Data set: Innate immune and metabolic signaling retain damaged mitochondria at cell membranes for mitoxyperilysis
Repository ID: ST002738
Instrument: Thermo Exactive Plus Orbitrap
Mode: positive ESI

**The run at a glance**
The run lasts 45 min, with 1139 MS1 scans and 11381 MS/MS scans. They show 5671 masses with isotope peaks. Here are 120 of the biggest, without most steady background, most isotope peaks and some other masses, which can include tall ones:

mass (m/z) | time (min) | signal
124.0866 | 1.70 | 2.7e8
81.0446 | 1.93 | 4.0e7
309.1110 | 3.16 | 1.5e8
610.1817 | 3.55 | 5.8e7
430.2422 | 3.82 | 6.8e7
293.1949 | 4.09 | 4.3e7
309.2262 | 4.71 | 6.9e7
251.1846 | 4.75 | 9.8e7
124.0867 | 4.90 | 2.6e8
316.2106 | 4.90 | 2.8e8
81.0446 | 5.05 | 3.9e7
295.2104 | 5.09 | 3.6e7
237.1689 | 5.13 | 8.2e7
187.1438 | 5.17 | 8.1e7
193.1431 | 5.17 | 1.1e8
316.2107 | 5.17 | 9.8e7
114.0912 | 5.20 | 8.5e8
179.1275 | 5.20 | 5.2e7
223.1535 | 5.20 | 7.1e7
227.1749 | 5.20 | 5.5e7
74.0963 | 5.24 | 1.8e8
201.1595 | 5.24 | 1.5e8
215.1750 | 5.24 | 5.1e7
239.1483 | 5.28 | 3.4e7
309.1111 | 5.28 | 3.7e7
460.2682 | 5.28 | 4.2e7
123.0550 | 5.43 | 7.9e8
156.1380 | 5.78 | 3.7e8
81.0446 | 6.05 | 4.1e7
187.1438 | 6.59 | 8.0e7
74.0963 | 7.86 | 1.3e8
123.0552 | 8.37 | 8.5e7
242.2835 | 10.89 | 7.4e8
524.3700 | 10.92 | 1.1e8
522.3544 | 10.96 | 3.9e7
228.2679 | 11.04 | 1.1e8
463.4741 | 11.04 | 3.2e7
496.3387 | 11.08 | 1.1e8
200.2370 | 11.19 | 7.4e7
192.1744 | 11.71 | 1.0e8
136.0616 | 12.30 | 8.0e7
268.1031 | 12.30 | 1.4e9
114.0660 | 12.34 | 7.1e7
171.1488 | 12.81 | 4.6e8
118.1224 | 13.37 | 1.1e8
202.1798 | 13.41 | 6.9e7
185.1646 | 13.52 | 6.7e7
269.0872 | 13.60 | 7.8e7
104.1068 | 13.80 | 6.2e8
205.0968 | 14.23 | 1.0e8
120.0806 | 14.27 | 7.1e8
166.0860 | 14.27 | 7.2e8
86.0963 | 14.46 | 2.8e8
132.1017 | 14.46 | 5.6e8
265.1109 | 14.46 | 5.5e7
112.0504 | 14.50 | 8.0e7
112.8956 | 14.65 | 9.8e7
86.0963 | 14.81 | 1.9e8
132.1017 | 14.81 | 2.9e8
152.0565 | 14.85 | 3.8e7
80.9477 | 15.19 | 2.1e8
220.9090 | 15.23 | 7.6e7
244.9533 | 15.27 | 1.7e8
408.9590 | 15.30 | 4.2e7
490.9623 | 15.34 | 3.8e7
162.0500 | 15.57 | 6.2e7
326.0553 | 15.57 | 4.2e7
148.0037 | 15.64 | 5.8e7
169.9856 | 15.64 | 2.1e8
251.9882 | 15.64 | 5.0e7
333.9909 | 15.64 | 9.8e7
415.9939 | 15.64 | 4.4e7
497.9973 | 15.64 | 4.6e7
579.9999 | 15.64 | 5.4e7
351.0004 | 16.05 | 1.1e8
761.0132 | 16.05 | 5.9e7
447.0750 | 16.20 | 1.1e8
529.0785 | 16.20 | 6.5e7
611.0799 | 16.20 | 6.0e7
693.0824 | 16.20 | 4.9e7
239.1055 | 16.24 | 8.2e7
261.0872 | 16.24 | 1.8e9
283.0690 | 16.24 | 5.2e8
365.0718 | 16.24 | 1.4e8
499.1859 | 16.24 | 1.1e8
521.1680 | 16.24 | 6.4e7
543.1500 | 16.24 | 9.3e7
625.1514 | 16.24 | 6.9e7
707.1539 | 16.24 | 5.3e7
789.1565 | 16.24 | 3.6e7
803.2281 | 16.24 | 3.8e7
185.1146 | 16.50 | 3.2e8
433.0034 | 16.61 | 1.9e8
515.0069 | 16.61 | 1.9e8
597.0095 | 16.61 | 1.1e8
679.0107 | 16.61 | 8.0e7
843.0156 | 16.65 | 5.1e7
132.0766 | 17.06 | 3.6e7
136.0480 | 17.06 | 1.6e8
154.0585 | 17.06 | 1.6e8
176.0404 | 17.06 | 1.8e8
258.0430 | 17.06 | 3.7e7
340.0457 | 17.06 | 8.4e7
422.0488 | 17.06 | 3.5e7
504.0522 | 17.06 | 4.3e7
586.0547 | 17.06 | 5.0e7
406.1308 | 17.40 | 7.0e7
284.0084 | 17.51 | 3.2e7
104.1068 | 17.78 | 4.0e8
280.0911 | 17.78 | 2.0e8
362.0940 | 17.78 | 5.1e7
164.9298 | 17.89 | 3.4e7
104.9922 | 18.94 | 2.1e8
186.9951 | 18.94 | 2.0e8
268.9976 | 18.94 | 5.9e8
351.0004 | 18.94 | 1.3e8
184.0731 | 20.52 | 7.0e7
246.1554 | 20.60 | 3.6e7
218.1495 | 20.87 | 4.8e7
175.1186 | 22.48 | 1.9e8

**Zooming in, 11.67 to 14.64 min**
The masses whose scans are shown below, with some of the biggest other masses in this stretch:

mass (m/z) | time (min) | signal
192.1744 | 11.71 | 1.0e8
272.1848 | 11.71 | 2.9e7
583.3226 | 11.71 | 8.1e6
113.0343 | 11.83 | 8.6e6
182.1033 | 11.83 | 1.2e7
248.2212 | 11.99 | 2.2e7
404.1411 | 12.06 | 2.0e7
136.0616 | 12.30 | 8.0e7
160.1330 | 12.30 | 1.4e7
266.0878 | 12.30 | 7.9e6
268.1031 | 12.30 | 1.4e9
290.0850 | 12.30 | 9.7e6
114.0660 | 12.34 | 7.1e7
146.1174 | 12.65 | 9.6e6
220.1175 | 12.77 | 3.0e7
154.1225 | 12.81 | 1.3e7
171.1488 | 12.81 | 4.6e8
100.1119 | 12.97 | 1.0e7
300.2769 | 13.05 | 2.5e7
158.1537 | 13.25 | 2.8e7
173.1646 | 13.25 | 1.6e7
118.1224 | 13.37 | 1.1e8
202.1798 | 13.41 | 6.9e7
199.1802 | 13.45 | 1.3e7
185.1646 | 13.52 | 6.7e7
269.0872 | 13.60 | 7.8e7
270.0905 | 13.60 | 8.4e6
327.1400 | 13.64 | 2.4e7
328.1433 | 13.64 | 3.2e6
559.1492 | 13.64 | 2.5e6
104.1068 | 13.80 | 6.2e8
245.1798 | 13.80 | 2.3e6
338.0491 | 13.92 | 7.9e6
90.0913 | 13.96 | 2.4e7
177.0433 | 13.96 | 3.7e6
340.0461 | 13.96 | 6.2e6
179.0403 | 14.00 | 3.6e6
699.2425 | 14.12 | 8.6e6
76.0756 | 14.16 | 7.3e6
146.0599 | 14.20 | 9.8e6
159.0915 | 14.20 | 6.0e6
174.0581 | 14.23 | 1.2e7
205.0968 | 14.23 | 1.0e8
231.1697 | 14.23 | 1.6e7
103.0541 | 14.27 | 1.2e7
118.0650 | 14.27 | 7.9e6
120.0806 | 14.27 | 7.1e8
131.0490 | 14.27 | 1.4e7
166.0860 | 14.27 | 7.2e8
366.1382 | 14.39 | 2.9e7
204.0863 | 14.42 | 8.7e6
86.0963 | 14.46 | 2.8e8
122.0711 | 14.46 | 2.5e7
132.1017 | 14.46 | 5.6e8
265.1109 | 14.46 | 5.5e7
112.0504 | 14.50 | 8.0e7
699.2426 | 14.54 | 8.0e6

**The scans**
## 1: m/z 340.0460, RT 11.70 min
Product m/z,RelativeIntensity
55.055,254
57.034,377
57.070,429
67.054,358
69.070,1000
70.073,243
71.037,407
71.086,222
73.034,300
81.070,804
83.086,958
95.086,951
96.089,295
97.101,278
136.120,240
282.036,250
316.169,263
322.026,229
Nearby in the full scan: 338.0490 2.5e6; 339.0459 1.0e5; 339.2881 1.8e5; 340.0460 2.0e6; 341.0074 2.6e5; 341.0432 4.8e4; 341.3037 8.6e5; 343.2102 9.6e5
Candidate ion formulas, none certain: C14H14NO7S+ 0.15. Fragments with one fitting formula: 97.101 C7H13+, 95.086 C7H11+, 83.086 C6H11+, 81.070 C6H9+, 71.086 C5H11+, 69.070 C5H9+, 67.054 C5H7+, 57.070 C4H9+, 57.034 C3H5O+, 55.055 C4H7+.

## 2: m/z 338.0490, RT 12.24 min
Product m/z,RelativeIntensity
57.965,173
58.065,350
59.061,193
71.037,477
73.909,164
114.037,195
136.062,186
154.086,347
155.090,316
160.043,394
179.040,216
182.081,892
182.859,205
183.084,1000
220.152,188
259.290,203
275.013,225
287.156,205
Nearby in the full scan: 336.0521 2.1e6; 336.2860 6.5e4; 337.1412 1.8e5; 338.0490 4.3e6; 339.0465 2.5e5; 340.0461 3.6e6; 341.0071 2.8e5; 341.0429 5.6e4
Fragments with one fitting formula: 154.086 C8H12NO2+, 59.061 C2H7N2+, 58.065 C3H8N+.

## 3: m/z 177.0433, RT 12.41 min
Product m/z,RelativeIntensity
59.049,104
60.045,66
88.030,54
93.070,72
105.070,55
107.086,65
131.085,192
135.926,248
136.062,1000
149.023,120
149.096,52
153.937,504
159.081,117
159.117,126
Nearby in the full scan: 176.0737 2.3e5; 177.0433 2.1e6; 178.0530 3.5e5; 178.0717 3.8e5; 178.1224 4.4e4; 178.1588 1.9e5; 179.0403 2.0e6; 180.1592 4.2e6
Fragments with one fitting formula: 60.045 C2H6NO+, 59.049 C3H7O+.

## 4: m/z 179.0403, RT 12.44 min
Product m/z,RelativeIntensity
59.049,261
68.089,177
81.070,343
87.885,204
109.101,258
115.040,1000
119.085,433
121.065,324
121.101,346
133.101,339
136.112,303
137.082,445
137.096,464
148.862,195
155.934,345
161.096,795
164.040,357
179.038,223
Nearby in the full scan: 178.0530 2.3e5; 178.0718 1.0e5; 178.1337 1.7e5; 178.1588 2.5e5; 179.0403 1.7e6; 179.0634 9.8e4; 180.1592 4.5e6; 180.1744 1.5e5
Unknown.

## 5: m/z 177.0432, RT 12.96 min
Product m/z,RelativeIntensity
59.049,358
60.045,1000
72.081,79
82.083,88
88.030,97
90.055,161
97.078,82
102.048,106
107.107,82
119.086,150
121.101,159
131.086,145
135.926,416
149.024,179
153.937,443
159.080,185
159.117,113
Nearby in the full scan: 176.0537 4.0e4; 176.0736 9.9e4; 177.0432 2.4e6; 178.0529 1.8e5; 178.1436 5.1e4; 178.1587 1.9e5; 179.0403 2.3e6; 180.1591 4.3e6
Fragments with one fitting formula: 90.055 C3H8NO2+, 72.081 C4H10N+, 60.045 C2H6NO+, 59.049 C3H7O+.

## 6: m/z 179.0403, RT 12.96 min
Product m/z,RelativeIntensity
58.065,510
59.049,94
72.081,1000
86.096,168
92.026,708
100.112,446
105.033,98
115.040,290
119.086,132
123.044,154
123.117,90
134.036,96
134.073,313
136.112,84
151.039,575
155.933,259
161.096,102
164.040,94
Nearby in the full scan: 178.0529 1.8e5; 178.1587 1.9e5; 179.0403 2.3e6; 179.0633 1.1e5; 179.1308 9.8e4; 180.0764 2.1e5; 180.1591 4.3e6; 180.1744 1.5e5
Not annotated.

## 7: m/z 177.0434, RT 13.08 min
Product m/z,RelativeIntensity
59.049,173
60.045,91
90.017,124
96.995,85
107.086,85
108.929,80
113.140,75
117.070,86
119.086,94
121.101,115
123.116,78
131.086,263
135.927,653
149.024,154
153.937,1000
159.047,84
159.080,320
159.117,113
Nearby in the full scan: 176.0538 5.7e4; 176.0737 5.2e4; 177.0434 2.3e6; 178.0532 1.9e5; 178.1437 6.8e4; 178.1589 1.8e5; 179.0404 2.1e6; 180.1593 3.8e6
Fragments with one fitting formula: 60.045 C2H6NO+, 59.049 C3H7O+.

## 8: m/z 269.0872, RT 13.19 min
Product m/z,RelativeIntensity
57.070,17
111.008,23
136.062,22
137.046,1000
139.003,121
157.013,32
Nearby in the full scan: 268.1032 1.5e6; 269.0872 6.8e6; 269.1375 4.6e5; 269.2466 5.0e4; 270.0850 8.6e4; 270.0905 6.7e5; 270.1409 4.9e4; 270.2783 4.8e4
[M+H]+ of C10H12N4O5, probably Inosine, O=c1nc[nH]c2c1ncn2C1OC(CO)C(O)C1O. Likely class: Purine nucleosides.
Peak assignments:
- m/z 137.046 C5H5N4O+ from *n1cnc2c(=O)nc[nH]c21
Structure candidates for C10H12N4O5 [M+H]+, most likely first:
- Inosine, O=c1nc[nH]c2c1ncn2C1OC(CO)C(O)C1O: 74%
- Allopurinol riboside, OCC1OC(n2ncc3c(O)ncnc32)C(O)C1O: 8%
- none of these: 18%

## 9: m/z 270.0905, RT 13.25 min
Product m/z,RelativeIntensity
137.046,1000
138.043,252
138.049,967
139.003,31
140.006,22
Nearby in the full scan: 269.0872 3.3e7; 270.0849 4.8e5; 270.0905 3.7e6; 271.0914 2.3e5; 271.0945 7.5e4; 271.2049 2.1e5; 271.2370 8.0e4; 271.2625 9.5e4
Tentatively Inosine, O=c1nc[nH]c2c1ncn2C1OC(CO)C(O)C1O (C10H12N4O5, [M+H]+). The selected precursor is its M+1 isotope peak.

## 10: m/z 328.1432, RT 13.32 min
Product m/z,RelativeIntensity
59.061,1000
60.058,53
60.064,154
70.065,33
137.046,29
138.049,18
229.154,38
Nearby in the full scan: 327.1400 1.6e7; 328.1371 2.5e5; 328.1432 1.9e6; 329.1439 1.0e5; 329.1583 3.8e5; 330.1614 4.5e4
Candidate ion formulas, none certain: C21H18N3O+ 0.63; C13H22N5O3S+ 0.19. If right, neutral C21H17N3O, [M+H]+. Fragments with one fitting formula: 59.061 C2H7N2+.

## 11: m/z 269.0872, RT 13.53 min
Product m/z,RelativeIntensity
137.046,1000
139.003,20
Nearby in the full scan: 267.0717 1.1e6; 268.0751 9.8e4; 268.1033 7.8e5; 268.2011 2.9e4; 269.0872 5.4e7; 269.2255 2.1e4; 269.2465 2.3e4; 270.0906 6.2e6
[M+H]+ of C10H12N4O5, probably Inosine, O=c1nc[nH]c2c1ncn2C1OC(CO)C(O)C1O. Likely class: Purine nucleosides.
Peak assignments:
- m/z 137.046 C5H5N4O+ from *n1cnc2c(=O)nc[nH]c21
Structure candidates for C10H12N4O5 [M+H]+, most likely first:
- Inosine, O=c1nc[nH]c2c1ncn2C1OC(CO)C(O)C1O: 74%
- Allopurinol riboside, OCC1OC(n2ncc3c(O)ncnc32)C(O)C1O: 10%
- none of these: 16%

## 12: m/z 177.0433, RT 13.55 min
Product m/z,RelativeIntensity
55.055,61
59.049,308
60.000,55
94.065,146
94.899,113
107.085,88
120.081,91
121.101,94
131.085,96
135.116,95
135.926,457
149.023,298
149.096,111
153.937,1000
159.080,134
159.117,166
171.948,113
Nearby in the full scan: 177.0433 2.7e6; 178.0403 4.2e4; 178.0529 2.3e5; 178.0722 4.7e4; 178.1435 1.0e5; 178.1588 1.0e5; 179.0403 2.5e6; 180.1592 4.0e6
Fragments with one fitting formula: 94.065 C6H8N+, 59.049 C3H7O+, 55.055 C4H7+.

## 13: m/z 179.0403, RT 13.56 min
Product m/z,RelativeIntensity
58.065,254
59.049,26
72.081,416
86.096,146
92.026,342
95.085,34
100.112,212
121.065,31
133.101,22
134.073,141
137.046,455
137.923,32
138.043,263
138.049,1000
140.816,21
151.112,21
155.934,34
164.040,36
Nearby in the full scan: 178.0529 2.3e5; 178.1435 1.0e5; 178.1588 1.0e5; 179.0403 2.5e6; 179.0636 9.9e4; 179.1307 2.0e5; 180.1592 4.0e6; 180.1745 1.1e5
Not annotated.

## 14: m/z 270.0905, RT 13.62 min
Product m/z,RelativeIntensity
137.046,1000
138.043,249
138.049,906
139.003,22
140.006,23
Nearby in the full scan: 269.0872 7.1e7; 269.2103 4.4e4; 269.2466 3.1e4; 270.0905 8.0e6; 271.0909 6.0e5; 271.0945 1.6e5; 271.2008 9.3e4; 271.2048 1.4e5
Tentatively Inosine, O=c1nc[nH]c2c1ncn2C1OC(CO)C(O)C1O (C10H12N4O5, [M+H]+). The selected precursor is its M+1 isotope peak.

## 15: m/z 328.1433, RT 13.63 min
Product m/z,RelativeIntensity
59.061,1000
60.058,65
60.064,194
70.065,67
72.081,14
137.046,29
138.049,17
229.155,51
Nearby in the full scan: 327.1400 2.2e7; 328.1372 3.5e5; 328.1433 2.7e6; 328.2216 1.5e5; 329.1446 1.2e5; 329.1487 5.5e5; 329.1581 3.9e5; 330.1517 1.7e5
Candidate ion formulas, none certain: C21H18N3O+ 0.83. If right, neutral C21H17N3O, [M+H]+. If C21H18N3O+: fragment formulas: 70.065 C4H8N+, 59.061 C2H7N2+.

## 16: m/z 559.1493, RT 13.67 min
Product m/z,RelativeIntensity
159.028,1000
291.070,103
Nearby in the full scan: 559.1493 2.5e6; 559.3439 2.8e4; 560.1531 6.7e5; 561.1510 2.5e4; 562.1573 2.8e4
The ion is C20H24N8NaO10+. Likely class: Purine nucleosides.
Peak assignments:
- m/z 159.028 C5H4N4NaO+

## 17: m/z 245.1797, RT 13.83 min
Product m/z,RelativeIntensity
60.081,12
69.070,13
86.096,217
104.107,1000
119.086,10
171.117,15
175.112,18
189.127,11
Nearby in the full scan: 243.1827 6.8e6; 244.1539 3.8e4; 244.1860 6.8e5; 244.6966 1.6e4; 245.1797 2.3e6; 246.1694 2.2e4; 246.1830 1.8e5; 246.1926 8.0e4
Fragments with one fitting formula: 86.096 C5H12N+. Possible markers: 86.096 (leucine or isoleucine immonium).

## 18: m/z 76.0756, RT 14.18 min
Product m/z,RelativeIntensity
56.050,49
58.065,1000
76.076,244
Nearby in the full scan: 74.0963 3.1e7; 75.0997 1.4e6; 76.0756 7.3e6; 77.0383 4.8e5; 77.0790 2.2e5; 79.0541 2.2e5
[M+H]+ of C3H9NO, probably N-Methylethanolamine, CNCCO. Likely class: Organonitrogen compounds.
Peak assignments:
- m/z 58.065 C3H8N+ loss of H2O
- m/z 76.076 C3H10NO+ precursor
Structure candidates for C3H9NO [M+H]+, most likely first:
- N-Methylethanolamine, CNCCO: 74%
- Trimethylamine N-oxide, C[N+](C)(C)[O-]: 4%
- none of these: 22%

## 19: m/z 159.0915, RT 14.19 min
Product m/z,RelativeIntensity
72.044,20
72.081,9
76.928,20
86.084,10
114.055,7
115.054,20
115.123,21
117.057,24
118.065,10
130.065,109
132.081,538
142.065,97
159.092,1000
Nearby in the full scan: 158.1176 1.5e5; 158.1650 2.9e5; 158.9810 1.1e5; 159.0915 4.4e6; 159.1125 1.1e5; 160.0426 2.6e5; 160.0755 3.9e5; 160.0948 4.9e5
Likely formula C10H10N2 ([M+H]+, ion C10H11N2+).
Peak assignments:
- m/z 130.065 C9H8N+ loss of CH3N
- m/z 132.081 C9H10N+ loss of HCN
- m/z 142.065 C10H8N+ loss of NH3
- m/z 159.092 C10H11N2+ precursor
Structure candidates for C10H10N2 [M+H]+, most likely first:
- 1,2,3,4-tetrahydropyrrolo[2,3-b]indole, c1ccc2c3c([nH]c2c1)NCC3: 15%
- none of these: 85%

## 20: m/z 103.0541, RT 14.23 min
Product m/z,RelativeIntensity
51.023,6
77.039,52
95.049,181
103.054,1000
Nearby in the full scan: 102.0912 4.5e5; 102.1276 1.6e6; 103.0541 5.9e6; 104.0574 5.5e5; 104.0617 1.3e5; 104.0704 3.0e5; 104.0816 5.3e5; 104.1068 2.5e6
The ion is C8H7+.

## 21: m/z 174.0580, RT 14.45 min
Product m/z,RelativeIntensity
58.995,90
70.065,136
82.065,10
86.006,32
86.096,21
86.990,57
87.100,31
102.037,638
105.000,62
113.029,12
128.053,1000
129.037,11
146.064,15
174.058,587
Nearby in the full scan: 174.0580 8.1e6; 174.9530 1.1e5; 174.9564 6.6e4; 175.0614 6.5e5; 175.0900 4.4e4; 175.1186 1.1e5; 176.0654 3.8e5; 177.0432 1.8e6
The ion is C7H12NO2S+. Another ion of the same compound would help confirm this.
Peak assignments:
- m/z 58.995 C2H3S+
- m/z 70.065 C4H8N+
- m/z 86.990 C3H3OS+ loss of C4H9NO
- m/z 102.037 C4H8NS+ loss of C3H4O2
- m/z 105.000 C3H5O2S+ loss of C4H7N
- m/z 128.053 C6H10NS+ loss of CH2O2
- m/z 174.058 C7H12NO2S+ precursor

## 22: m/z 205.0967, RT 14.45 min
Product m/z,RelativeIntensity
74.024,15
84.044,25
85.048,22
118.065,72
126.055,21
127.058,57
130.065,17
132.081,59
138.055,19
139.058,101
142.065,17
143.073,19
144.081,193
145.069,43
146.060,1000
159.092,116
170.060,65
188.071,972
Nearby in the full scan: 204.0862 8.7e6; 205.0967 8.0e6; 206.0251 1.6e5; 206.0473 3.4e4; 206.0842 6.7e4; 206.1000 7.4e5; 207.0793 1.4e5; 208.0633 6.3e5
Neutral formula C11H12N2O2 ([M+H]+); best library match Tryptophan, SMILES NC(Cc1c[nH]c2ccccc12)C(=O)O. Could also be O=C(O)CNCc1c[nH]c2ccccc12.
Peak assignments:
- m/z 74.024 C2H4NO2+
- m/z 118.065 C8H8N+ loss of C3H5NO2
- m/z 130.065 C9H8N+ loss of C2H5NO2
- m/z 132.081 C9H10N+ loss of C2H3NO2
- m/z 142.065 C10H8N+ loss of CH5NO2
- m/z 144.081 C10H10N+ loss of CH3NO2
- m/z 146.060 C9H8NO+ loss of C2H5NO
- m/z 159.092 C10H11N2+ loss of CH2O2
- m/z 170.060 C11H8NO+ loss of H2O + NH3
- m/z 188.071 C11H10NO2+ loss of NH3

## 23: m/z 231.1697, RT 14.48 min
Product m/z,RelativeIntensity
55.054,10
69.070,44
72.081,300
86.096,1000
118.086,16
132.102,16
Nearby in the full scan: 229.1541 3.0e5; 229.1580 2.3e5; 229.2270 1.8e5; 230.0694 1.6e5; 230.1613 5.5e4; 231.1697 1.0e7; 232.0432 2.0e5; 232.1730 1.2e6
[M+H]+ of C11H22N2O3; a weak lead is H-Ile-Val-OH, CCC(C)C(N)C(=O)NC(C(=O)O)C(C)C or something close to it. Likely class: Carboxylic acids and derivatives.
Peak assignments:
- m/z 69.070 C5H9+
- m/z 72.081 C4H10N+
- m/z 86.096 C5H12N+

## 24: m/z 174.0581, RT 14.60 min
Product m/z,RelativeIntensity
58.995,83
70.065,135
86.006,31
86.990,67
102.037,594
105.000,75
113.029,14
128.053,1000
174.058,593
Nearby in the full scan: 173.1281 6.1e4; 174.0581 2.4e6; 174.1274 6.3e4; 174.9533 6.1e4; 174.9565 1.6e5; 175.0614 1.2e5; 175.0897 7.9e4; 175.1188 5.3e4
The ion is C7H12NO2S+. Another ion of the same compound would help confirm this.
Peak assignments:
- m/z 58.995 C2H3S+
- m/z 70.065 C4H8N+
- m/z 86.990 C3H3OS+ loss of C4H9NO
- m/z 102.037 C4H8NS+ loss of C3H4O2
- m/z 105.000 C3H5O2S+ loss of C4H7N
- m/z 128.053 C6H10NS+ loss of CH2O2
- m/z 174.058 C7H12NO2S+ precursor

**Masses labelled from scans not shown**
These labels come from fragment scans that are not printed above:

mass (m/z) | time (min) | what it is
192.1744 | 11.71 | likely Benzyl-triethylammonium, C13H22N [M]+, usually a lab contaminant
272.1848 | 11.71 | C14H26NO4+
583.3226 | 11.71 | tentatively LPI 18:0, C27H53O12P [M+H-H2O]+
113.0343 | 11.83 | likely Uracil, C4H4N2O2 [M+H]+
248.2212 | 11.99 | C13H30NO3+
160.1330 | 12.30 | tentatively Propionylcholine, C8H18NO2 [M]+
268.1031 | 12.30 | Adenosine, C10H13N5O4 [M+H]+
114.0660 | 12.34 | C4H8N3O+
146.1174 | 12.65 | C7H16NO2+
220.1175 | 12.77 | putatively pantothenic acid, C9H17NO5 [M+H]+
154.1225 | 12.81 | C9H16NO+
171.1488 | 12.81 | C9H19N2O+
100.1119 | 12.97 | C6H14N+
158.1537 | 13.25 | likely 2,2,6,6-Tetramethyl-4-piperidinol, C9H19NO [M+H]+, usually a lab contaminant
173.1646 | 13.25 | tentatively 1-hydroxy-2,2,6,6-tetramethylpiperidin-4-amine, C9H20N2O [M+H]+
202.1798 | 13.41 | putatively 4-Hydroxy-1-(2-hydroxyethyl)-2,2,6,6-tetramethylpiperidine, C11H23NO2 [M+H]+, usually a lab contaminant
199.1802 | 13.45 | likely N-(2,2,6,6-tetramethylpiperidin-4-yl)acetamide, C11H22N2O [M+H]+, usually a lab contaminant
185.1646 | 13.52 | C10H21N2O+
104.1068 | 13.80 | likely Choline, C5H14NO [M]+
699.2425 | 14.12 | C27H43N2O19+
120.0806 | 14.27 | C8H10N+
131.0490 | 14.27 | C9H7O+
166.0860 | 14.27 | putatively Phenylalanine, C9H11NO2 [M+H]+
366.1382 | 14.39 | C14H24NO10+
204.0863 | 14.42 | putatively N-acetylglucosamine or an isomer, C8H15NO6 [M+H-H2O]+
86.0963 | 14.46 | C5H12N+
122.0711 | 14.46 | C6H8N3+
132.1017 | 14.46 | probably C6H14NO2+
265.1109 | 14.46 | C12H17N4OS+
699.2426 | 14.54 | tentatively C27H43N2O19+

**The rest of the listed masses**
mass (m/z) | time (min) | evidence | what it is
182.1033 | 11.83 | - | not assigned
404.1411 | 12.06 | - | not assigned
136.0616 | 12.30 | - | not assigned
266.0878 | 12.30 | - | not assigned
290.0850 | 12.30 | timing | probably [M+Na]+ of the molecule that gives 268.1031 (Adenosine)
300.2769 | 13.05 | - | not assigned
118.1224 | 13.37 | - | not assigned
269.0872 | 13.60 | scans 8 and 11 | likely Inosine, C10H12N4O5 [M+H]+
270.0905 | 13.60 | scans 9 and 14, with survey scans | probably an isotope peak of 269.0872
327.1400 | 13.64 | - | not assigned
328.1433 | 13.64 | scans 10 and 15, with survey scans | probably an isotope peak of 327.1400
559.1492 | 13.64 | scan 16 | C20H24N8NaO10+
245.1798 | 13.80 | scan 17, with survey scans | probably an isotope peak of 243.1827
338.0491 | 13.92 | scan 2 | not assigned
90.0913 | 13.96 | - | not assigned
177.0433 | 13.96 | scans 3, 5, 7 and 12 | not assigned
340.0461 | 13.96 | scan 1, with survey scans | probably an isotope peak of 338.0491
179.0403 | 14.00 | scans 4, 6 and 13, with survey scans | probably an isotope peak of 177.0433
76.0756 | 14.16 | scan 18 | likely N-Methylethanolamine, C3H9NO [M+H]+
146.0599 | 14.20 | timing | probably an in-source fragment of the molecule that gives 205.0968 (putatively Tryptophan or an isomer)
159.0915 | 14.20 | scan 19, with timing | C10H11N2+, probably an in-source fragment of the molecule that gives 205.0968 (putatively Tryptophan or an isomer)
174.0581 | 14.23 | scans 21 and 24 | probably C7H12NO2S+
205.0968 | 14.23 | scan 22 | putatively Tryptophan or an isomer, C11H12N2O2 [M+H]+
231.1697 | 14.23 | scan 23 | tentatively H-Ile-Val-OH or an isomer, C11H22N2O3 [M+H]+
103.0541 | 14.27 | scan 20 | probably C8H7+
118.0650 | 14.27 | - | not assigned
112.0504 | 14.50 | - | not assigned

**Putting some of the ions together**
- At 12.30 min, 2 masses probably come from one molecule, Adenosine (C10H13N5O4): 268.1031 [M+H]+ and 290.0850 [M+Na]+.
- At 14.23 min, 3 masses probably come from one molecule, putatively Tryptophan or an isomer (C11H12N2O2): 205.0968 [M+H]+, 146.0599 fragment and 159.0915 fragment.